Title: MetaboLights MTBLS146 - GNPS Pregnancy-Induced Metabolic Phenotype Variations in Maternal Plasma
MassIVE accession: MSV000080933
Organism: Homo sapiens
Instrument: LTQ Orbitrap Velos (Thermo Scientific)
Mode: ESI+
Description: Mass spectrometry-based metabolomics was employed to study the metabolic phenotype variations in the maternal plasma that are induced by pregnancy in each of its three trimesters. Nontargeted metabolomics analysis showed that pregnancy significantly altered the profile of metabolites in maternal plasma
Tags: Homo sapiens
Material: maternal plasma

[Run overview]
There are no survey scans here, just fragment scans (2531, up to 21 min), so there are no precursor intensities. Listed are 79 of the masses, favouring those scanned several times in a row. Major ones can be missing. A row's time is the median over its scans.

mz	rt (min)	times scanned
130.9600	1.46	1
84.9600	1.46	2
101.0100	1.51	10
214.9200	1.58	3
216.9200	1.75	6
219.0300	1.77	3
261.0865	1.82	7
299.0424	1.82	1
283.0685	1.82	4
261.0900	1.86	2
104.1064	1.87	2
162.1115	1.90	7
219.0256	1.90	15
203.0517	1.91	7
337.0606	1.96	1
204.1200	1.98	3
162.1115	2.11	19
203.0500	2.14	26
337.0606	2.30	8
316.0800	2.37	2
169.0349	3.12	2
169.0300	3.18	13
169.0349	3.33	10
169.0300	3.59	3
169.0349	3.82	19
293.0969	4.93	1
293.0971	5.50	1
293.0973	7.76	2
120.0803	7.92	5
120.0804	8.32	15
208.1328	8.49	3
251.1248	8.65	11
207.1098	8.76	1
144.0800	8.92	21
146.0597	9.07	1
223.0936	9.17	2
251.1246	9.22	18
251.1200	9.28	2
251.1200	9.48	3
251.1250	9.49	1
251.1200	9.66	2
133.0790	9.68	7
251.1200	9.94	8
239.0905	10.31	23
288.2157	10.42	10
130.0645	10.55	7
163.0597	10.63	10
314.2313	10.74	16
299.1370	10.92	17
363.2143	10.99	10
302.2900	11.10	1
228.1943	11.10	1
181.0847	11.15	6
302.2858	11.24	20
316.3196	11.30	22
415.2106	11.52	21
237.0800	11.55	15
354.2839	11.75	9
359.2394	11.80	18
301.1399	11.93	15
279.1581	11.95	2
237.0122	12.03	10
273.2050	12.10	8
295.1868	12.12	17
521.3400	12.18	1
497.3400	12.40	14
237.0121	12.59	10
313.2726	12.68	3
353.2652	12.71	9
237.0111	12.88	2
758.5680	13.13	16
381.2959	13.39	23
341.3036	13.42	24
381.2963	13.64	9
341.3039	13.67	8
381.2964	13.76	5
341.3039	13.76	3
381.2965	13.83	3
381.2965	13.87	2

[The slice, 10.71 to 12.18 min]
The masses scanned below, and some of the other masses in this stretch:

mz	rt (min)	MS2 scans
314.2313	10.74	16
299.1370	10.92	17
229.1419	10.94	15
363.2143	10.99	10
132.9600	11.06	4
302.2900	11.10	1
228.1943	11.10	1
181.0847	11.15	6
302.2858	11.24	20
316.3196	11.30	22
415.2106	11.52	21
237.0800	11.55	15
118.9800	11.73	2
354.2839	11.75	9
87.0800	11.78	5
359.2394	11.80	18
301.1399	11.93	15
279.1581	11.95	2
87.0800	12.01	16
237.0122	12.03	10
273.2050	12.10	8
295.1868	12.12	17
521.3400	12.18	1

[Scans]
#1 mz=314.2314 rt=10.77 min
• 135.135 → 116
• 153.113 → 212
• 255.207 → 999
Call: Best ion formula, uncertain: C17H32NO4+. A better scan would help confirm this. Some main peaks are unassigned, so the spectrum may be mixed.

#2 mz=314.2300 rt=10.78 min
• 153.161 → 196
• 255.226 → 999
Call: Best ion formula, uncertain: C17H32NO4+. A better scan would help confirm this. Some main peaks are unassigned, so the spectrum may be mixed.

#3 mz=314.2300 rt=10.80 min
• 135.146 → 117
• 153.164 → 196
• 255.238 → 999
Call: Best ion formula, uncertain: C17H32NO4+. A better scan would help confirm this. Some main peaks are unassigned, so the spectrum may be mixed.

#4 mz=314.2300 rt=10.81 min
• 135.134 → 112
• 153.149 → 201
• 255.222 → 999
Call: Best ion formula, uncertain: C17H32NO4+. A better scan would help confirm this. (p = 0.72)

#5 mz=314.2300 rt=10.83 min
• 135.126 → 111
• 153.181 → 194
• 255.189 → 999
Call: Best ion formula, uncertain: C17H32NO4+. A better scan would help confirm this. Some main peaks are unassigned, so the spectrum may be mixed.

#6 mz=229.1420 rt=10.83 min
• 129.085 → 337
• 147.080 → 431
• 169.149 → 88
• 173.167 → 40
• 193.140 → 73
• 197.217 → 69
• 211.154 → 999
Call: Best ion formula, uncertain: C12H21O4+. A better scan would help confirm this. Some main peaks are unassigned, so the spectrum may be mixed.

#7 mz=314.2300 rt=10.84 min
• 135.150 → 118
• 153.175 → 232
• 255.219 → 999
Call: Best ion formula, uncertain: C17H32NO4+. A better scan would help confirm this. (p = 0.71)

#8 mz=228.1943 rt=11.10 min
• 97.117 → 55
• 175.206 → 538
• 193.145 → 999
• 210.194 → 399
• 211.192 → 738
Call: The ion is C13H26NO2+. A better scan would help confirm this.

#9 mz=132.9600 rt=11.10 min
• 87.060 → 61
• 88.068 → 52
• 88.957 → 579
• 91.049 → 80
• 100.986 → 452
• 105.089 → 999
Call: Reads as inorganic or metal-containing ion. A better scan would help confirm this. (p = 0.78)

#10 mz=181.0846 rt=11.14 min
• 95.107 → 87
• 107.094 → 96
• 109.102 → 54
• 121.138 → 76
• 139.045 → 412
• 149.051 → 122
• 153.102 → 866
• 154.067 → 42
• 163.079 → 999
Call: Best ion formula, uncertain: C10H13O3+. A better scan would help confirm this. Some main peaks are unassigned, so the spectrum may be mixed.

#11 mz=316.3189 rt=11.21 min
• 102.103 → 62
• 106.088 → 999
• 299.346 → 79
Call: Best ion formula, uncertain: C19H42NO2+. A better scan would help confirm this. (p = 0.73)

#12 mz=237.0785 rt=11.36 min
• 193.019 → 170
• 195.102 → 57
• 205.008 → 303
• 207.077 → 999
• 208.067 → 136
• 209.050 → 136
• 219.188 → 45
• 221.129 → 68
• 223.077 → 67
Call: Reads as siloxane background ion. A better scan would help confirm this. (p = 0.93)

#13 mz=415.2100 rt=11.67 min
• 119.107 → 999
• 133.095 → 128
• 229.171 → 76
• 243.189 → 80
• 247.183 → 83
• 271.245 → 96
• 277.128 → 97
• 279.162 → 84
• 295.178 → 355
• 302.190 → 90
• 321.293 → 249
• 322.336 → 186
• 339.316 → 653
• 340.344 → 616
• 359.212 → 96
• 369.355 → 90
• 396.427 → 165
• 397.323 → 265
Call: Best ion formula, uncertain: C24H31O6+. A better scan would help confirm this. Some main peaks are unassigned, so the spectrum may be mixed.

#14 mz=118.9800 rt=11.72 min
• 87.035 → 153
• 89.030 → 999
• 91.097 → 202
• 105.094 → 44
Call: Reads as inorganic or metal-containing ion. A better scan would help confirm this. (p = 0.78)

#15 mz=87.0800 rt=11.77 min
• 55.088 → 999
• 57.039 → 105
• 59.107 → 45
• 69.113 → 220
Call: Best ion formula, uncertain: C5H11O+. Some main peaks are unassigned, so the spectrum may be mixed.

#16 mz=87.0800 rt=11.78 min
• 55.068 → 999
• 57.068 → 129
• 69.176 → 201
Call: The ion is C5H11O+. A better scan would help confirm this. Some main peaks are unassigned, so the spectrum may be mixed.

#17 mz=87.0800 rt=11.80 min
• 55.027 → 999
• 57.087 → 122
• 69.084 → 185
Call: Best ion formula, uncertain: C5H11O+. Some main peaks are unassigned, so the spectrum may be mixed.

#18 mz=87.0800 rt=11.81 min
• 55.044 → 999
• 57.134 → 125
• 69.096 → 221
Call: Best ion formula, uncertain: C5H11O+. A better scan would help confirm this. Some main peaks are unassigned, so the spectrum may be mixed.

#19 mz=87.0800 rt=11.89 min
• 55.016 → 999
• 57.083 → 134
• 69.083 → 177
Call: Best ion formula, uncertain: C5H11O+. Some main peaks are unassigned, so the spectrum may be mixed.

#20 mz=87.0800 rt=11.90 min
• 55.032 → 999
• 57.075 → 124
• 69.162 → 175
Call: Best ion formula, uncertain: C5H11O+. A better scan would help confirm this. Some main peaks are unassigned, so the spectrum may be mixed.

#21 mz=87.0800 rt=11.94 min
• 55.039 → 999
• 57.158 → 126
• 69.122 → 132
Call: Best ion formula, uncertain: C5H11O+. A better scan would help confirm this. Some main peaks are unassigned, so the spectrum may be mixed.

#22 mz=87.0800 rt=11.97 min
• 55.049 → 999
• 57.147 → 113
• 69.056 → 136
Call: Best ion formula, uncertain: C5H11O+. Some main peaks are unassigned, so the spectrum may be mixed.

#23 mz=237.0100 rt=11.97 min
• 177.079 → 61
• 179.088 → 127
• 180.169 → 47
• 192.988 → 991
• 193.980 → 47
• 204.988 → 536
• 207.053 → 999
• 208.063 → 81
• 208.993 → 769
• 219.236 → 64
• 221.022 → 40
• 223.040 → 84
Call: Reads as inorganic or metal-containing ion. A better scan would help confirm this. (p = 0.65)

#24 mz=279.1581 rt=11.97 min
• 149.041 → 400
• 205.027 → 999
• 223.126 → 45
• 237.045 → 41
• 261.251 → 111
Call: The ion is C16H23O4+. A better scan would help confirm this. Some main peaks are unassigned, so the spectrum may be mixed.

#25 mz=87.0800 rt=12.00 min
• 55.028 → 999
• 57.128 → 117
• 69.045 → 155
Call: Best ion formula, uncertain: C5H11O+. A better scan would help confirm this. Some main peaks are unassigned, so the spectrum may be mixed.

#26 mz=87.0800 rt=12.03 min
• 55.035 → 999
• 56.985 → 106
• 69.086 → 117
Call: Best ion formula, uncertain: C5H11O+. Some main peaks are unassigned, so the spectrum may be mixed.

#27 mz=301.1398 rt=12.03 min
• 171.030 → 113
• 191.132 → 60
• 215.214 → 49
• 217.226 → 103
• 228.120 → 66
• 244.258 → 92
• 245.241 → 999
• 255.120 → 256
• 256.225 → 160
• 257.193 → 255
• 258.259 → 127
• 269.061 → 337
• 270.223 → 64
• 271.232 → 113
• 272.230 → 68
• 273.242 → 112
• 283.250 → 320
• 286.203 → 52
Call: Best ion formula, uncertain: C16H22NaO4+. Another ion of the same compound would help confirm this. Some main peaks are unassigned, so the spectrum may be mixed.

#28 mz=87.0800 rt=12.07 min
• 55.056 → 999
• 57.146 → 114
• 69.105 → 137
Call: The ion is C5H11O+. A better scan would help confirm this. Some main peaks are unassigned, so the spectrum may be mixed.

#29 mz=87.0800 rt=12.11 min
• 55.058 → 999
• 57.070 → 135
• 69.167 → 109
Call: Best ion formula, uncertain: C5H11O+. Some main peaks are unassigned, so the spectrum may be mixed.

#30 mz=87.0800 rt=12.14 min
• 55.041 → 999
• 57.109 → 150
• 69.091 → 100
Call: Best ion formula, uncertain: C5H11O+. A better scan would help confirm this. Some main peaks are unassigned, so the spectrum may be mixed.

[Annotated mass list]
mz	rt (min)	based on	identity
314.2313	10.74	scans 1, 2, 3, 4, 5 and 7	tentatively C17H32NO4+ (the spectrum may be mixed)
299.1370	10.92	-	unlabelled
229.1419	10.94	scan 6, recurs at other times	tentatively C12H21O4+ (the spectrum may be mixed) (perhaps background, or a peak's tail)
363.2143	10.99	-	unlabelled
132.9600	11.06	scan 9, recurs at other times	probably an inorganic or metal-containing ion (perhaps background, or a peak's tail)
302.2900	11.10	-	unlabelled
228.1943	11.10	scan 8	probably C13H26NO2+
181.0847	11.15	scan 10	tentatively C10H13O3+ (the spectrum may be mixed)
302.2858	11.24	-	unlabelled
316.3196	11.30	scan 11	tentatively C19H42NO2+
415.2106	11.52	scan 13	tentatively C24H31O6+ (the spectrum may be mixed)
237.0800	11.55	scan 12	probably a siloxane background ion
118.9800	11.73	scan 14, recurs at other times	probably an inorganic or metal-containing ion (perhaps background, or a peak's tail)
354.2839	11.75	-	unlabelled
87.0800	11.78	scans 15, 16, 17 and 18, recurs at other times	tentatively C5H11O+ (the spectrum may be mixed) (perhaps background, or a peak's tail)
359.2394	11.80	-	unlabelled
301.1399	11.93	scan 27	tentatively C16H22NaO4+ (the spectrum may be mixed)
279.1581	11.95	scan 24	probably C16H23O4+ (the spectrum may be mixed)
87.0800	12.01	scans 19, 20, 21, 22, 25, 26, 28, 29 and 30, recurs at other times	tentatively C5H11O+ (the spectrum may be mixed) (perhaps background, or a peak's tail)
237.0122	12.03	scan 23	probably an inorganic or metal-containing ion
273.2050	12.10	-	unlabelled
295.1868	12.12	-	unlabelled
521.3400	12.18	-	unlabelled